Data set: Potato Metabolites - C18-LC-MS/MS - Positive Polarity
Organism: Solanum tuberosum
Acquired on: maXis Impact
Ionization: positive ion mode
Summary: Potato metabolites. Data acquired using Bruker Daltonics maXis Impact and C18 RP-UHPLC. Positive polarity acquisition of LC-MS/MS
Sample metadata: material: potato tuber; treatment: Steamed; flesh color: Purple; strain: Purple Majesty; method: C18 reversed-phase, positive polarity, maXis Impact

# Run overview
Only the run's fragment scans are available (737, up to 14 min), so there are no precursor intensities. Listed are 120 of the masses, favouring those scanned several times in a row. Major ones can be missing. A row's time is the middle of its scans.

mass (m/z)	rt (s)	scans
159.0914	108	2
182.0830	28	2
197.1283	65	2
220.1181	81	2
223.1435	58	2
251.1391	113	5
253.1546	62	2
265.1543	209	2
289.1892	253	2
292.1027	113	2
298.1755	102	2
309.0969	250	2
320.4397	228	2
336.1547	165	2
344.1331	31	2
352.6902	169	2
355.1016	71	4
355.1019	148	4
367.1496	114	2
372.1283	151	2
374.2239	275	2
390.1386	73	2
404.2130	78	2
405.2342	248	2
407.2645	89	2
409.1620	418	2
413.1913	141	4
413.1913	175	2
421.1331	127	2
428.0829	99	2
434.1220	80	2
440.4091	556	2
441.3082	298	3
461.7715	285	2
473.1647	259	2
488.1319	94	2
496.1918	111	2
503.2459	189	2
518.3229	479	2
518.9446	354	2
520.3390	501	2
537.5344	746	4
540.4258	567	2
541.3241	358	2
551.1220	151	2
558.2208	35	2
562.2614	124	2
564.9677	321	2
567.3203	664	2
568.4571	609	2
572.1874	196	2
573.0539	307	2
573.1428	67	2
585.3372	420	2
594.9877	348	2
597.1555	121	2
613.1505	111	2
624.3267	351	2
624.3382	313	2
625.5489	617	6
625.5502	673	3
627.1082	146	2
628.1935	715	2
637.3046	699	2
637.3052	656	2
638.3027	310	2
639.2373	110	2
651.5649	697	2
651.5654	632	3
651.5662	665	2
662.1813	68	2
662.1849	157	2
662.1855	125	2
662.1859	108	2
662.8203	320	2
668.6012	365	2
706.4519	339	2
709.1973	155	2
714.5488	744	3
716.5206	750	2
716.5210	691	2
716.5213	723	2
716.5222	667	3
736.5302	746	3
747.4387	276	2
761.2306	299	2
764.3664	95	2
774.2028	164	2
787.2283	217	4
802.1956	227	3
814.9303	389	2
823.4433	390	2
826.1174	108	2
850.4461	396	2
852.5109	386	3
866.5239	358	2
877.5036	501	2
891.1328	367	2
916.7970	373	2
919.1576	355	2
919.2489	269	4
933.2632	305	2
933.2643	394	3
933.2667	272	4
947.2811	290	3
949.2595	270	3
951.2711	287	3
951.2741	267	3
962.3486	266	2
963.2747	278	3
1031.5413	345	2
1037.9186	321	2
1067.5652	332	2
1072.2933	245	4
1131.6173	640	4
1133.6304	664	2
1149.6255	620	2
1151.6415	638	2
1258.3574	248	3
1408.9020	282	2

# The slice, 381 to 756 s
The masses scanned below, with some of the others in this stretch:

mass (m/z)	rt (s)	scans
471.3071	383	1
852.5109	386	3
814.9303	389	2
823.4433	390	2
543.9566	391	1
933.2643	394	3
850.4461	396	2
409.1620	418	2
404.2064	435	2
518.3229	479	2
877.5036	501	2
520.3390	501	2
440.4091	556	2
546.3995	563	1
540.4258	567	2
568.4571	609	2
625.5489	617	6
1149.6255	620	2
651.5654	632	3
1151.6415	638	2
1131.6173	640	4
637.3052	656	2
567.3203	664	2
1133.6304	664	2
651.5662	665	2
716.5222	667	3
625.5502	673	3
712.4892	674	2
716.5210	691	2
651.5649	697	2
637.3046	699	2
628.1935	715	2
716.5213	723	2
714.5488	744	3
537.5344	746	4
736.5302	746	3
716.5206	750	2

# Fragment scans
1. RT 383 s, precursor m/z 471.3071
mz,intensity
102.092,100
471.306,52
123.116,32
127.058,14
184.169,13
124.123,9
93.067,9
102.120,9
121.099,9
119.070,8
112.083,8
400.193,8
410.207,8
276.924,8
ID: Ion formula probably C24H43N2O7+. A better scan would help confirm this.
Assigned peaks:
93.067 C2H9N2O2+
102.092 C5H12NO+
119.070 C5H11O3+
123.116 C9H15+
184.169 C11H22NO+
471.306 C24H43N2O7+ precursor

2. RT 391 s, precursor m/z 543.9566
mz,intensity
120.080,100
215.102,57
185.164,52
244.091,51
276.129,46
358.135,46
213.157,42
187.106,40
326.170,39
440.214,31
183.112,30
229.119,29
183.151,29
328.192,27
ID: By mass alone: 120.080 C8H10N+. Possible markers: 120.080 (phenylalanine immonium).

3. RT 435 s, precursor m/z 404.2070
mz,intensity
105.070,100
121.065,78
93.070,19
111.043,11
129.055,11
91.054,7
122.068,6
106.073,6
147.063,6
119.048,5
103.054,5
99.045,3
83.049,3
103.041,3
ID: Likely formula C22H26O6 ([M+NH4]+, ion C22H30NO6+).
Assigned peaks:
91.054 C7H7+
93.070 C7H9+
103.054 C8H7+
105.070 C8H9+
111.043 C6H7O2+
119.048 C8H7O+
121.065 C8H9O+
129.055 C6H9O3+
Candidates for C22H26O6 [M+NH4]+, with the chance of each:
Cc1ccc(C2OC3COC(c4ccc(C)cc4)OC3C(C(O)CO)O2)cc1, p=47%
Cc1ccc(C2OCC(C(O)C(O)C3COC(c4ccc(C)cc4)O3)O2)cc1, p=9%
Cc1ccccc1C1OC2COC(c3ccccc3C)OC2C(C(O)CO)O1, p=4%
Cc1ccc(C2OCC(C3OC(c4ccc(C)cc4)OC3C(O)CO)O2)cc1, p=3%
not listed, p=37%

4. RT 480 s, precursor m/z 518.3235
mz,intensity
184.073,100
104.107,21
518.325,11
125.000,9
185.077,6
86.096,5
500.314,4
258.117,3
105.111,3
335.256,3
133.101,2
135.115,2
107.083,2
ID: Lipid: LPC 18:3 (C26H48NO7P, [M+H]+). Double-bond position and branching are not determined.
Assigned peaks:
86.096 C5H12N+
104.107 C5H14NO+
125.000 C2H6O4P+
184.073 C5H15NO4P+
518.325 C26H49NO7P+ precursor

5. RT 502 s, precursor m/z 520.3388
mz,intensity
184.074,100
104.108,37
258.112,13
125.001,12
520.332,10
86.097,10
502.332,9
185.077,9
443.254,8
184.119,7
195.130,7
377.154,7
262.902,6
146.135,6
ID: lysophosphatidylcholine; LPC 18:2; C26H50NO7P; [M+H]+. The chain is known only by its carbons and double bonds.
Assigned peaks:
86.097 C5H12N+
104.108 C5H14NO+
184.074 C5H15NO4P+
258.112 C15H16NO3+
443.254 C23H40O6P+

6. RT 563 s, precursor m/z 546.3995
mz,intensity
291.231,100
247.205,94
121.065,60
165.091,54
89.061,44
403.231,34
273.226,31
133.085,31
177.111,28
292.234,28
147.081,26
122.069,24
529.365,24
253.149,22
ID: Composition C29H56NO8+; not identified further.
Assigned peaks:
121.065 C8H9O+
147.081 C10H11O+
165.091 C10H13O2+
247.205 C17H27O+
291.231 C19H31O2+
403.231 C20H35O8+

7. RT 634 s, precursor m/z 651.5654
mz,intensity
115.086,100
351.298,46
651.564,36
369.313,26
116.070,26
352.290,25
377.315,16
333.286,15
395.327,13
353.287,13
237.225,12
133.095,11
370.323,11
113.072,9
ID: Likely formula C39H74N2O5 ([M+H]+, ion C39H75N2O5+).
Assigned peaks:
115.086 C5H11N2O+
116.070 C5H10NO2+
351.298 C21H39N2O2+
377.315 C23H41N2O2+
395.327 C23H43N2O3+
651.564 C39H75N2O5+ precursor
Candidates for C39H74N2O5 [M+H]+, with the chance of each:
CCCCCCCCC=CCCCCCCCC(=O)OC(CCCCCCCCCCCCC)CC(=O)NC(CCCN)C(=O)O (in silico), p=9%
CCCCCCCCC=CCCCCCCCC(=O)OC(CCCCCCCC)CCCCCCC(=O)NC(CCCN)C(=O)O, p=7%
not listed, p=84%

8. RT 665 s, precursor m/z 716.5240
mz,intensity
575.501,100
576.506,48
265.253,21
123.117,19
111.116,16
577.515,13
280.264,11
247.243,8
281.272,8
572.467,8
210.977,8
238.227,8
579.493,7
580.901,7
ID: Lipid: PE 34:2 (C39H74NO8P, [M+H]+).
Assigned peaks:
111.116 C8H15+
123.117 C9H15+
265.253 C18H33O+
280.264 C18H34NO+
572.467 C36H62NO4+
575.501 C37H67O4+

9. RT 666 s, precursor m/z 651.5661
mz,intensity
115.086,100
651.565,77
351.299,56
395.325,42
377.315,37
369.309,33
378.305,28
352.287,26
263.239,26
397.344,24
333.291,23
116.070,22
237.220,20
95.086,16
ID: Ion formula probably C39H75N2O5+.
Assigned peaks:
95.086 C7H11+
115.086 C5H11N2O+
116.070 C5H10NO2+
237.220 C16H29O+
333.291 C21H37N2O+
351.299 C21H39N2O2+
352.287 C24H36N2+•
369.309 C21H41N2O3+
377.315 C23H41N2O2+
395.325 C23H43N2O3+
397.344 C23H45N2O3+
651.565 C39H75N2O5+ precursor
Candidates for C39H74N2O5 [M+H]+, with the chance of each:
CCCCCCCCC=CCCCCCCCC(=O)OC(CCCCCCCC)CCCCCCC(=O)NC(CCCN)C(=O)O, p=19%
CCCCCCC=CCCCCCCCC(=O)OC(CCCCCCCCC)CCCCCCCC(=O)NC(CCCN)C(=O)O, p=10%
CCCCCCCCC=CCCCC(CCCCCCCC(=O)NC(CCCN)C(=O)O)OC(=O)CCCCCCCCCCC, p=4%
CCCC=CCCCCCCCC(=O)OC(CCCCCCCCCCCC)CCCCCCCC(=O)NC(CCCN)C(=O)O, p=3%
not listed, p=64%

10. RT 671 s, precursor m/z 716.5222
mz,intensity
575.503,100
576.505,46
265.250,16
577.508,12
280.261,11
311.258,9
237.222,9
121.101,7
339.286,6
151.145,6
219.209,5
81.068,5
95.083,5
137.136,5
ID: [M+H]+ of PE 34:2, C39H74NO8P (rule-based lipid annotation).
Assigned peaks:
121.101 C9H13+
237.222 C16H29O+
311.258 C19H35O3+
575.503 C37H67O4+

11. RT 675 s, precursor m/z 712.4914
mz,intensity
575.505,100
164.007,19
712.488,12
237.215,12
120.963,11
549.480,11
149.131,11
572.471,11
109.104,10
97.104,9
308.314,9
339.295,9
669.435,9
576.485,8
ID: Composition C39H71NO8P+; not identified further. Class: Glycerophospholipids.
Assigned peaks:
575.505 C37H67O4+
712.488 C39H71NO8P+ precursor

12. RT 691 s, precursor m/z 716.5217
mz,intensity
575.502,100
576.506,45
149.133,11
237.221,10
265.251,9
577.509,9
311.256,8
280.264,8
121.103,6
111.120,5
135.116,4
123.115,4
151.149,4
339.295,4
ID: [M+H]+ of PE 34:2, C39H74NO8P (rule-based lipid annotation). Only the total of carbons and double bonds is known.
Assigned peaks:
135.116 C10H15+
149.133 C11H17+
151.149 C11H19+
237.221 C16H29O+
280.264 C18H34NO+
575.502 C37H67O4+

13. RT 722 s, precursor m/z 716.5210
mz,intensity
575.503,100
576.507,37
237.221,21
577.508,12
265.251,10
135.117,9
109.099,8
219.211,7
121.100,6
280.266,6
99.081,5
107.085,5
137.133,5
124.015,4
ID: PE 34:2, C39H74NO8P, [M+H]+; phosphatidylethanolamine by its class-specific fragments.
Assigned peaks:
107.085 C8H11+
124.015 C2H7NO3P+
135.117 C10H15+
137.133 C10H17+
219.211 C16H27+
237.221 C16H29O+
575.503 C37H67O4+

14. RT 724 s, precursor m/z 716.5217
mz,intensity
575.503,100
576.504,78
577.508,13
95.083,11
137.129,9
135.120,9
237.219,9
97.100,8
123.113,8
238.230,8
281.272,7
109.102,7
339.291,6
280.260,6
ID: [M+H]+ of PE 34:2, C39H74NO8P (rule-based lipid annotation).
Assigned peaks:
97.100 C7H13+
575.503 C37H67O4+

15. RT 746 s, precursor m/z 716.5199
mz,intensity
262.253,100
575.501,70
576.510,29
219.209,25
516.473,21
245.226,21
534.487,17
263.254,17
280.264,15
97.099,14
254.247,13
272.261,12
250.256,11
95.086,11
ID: PE 34:2, C39H74NO8P, [M+H]+; phosphatidylethanolamine by its class-specific fragments.
Assigned peaks:
95.086 C7H11+
245.226 C18H29+
254.247 C16H32NO+
262.253 C18H32N+
280.264 C18H34NO+
534.487 C34H64NO3+
575.501 C37H67O4+
576.510 C33H71NO4P+

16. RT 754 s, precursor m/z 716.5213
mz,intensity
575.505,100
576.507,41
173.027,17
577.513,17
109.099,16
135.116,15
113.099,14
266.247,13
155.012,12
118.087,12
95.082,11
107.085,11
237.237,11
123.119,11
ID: Fragments are those of a phosphatidylethanolamine. Mass fits PE 34:2, C39H74NO8P, as [M+H]+. Sum composition; the individual chains are not resolved.
Assigned peaks:
107.085 C8H11+
118.087 C5H12NO2+
135.116 C10H15+
266.247 C17H32NO+
575.505 C37H67O4+

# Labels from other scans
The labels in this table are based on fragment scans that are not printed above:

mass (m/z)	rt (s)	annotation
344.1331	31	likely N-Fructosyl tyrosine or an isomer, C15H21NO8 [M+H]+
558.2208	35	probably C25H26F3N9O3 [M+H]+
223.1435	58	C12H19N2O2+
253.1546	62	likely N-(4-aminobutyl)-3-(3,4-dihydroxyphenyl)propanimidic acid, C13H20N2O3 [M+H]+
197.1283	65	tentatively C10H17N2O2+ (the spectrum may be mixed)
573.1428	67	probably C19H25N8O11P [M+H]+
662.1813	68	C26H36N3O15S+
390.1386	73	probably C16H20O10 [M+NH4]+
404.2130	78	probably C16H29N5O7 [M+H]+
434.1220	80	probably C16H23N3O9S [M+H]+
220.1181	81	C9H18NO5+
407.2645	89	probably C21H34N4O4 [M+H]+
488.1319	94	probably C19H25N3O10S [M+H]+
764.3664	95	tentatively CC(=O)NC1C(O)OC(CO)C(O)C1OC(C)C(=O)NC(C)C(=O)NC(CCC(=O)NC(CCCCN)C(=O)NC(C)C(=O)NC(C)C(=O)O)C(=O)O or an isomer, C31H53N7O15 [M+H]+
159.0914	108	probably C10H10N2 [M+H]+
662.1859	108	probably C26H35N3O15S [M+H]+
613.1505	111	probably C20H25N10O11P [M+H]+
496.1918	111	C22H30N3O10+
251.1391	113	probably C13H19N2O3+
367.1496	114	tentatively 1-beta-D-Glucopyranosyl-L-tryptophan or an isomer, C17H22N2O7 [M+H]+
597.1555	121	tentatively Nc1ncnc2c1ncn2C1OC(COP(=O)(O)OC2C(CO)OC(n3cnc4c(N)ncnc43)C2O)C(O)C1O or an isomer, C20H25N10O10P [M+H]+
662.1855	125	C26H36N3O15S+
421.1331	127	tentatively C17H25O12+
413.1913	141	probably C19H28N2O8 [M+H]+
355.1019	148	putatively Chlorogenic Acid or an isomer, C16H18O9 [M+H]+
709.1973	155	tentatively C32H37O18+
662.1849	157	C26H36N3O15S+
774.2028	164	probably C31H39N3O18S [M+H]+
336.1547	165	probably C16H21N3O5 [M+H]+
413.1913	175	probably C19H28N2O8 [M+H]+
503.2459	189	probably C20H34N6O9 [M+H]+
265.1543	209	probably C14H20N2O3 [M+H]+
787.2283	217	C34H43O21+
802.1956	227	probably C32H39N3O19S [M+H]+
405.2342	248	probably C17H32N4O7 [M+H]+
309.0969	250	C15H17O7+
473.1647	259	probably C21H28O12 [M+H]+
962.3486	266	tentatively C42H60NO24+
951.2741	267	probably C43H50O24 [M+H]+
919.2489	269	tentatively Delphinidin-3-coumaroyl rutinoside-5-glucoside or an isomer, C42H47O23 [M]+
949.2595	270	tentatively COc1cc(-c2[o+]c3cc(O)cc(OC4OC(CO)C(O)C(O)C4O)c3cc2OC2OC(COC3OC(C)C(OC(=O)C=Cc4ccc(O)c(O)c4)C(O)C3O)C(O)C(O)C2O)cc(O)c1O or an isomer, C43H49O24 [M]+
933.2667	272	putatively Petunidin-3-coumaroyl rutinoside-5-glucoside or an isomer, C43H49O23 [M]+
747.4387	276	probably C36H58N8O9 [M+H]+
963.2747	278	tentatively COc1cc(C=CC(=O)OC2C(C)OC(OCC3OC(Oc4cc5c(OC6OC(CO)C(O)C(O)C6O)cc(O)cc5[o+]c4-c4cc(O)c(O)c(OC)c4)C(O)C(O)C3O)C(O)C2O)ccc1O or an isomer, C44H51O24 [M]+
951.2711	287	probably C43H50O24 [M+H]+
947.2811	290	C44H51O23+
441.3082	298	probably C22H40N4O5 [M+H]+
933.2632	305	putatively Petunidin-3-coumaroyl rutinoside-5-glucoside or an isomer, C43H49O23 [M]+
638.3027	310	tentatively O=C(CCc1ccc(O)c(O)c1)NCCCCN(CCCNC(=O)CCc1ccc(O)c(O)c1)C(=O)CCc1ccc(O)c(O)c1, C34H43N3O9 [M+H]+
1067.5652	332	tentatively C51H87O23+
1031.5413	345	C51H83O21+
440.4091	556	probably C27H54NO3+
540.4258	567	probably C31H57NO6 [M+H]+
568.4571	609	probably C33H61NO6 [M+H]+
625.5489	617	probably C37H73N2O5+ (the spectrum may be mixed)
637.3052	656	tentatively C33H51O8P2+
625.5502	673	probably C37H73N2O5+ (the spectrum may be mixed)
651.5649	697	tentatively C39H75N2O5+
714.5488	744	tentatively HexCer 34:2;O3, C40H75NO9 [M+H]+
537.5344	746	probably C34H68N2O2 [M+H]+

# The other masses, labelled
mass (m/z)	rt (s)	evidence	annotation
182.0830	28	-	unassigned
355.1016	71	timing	probably [M+H-H2O]+ of the molecule that gives 390.1386 (C16H20O10)
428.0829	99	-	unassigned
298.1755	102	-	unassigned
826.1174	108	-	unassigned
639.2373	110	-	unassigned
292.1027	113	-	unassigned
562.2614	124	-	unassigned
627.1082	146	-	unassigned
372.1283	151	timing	probably [M+NH4]+ of the molecule that gives 355.1019 (putatively Chlorogenic Acid or an isomer)
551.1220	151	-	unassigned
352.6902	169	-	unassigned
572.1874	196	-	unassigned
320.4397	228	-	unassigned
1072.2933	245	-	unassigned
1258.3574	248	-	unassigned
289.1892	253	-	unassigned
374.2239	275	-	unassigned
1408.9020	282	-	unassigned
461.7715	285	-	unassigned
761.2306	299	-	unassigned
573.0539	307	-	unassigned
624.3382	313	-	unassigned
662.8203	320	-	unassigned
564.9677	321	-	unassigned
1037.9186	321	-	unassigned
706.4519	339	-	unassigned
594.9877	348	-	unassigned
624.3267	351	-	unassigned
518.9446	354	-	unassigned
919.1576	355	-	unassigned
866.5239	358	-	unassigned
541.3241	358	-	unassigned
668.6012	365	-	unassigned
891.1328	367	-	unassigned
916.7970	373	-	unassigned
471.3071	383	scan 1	tentatively C24H43N2O7+
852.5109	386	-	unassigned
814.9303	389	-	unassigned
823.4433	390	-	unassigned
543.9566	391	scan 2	unassigned
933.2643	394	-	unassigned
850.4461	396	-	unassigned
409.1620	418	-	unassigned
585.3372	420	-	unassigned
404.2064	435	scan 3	probably C22H26O6 [M+NH4]+
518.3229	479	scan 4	LPC 18:3, C26H48NO7P [M+H]+
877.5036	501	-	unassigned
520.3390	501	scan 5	LPC 18:2, C26H50NO7P [M+H]+
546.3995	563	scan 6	C29H56NO8+
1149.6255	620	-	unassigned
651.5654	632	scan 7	probably C39H74N2O5 [M+H]+
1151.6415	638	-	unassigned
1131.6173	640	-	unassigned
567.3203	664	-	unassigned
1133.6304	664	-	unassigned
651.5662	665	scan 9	tentatively C39H75N2O5+
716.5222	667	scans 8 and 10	PE 34:2, C39H74NO8P [M+H]+
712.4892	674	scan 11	C39H71NO8P+
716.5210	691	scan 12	PE 34:2, C39H74NO8P [M+H]+
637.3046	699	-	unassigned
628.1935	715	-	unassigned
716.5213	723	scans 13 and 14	PE 34:2, C39H74NO8P [M+H]+
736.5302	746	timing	probably [M+Na]+ of the molecule that gives 714.5488 (tentatively HexCer 34:2;O3)
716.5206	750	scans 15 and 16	PE 34:2, C39H74NO8P [M+H]+

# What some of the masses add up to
- At 73 s, 2 masses probably come from one molecule, C16H20O10: 390.1386 [M+NH4]+ and 355.1016 [M+H-H2O]+.
- At 148 s, 2 masses probably come from one molecule, putatively Chlorogenic Acid or an isomer (C16H18O9): 355.1019 [M+H]+ and 372.1283 [M+NH4]+.
- At 744 s, 2 masses probably come from one molecule, tentatively HexCer 34:2;O3 (C40H75NO9): 714.5488 [M+H]+ and 736.5302 [M+Na]+.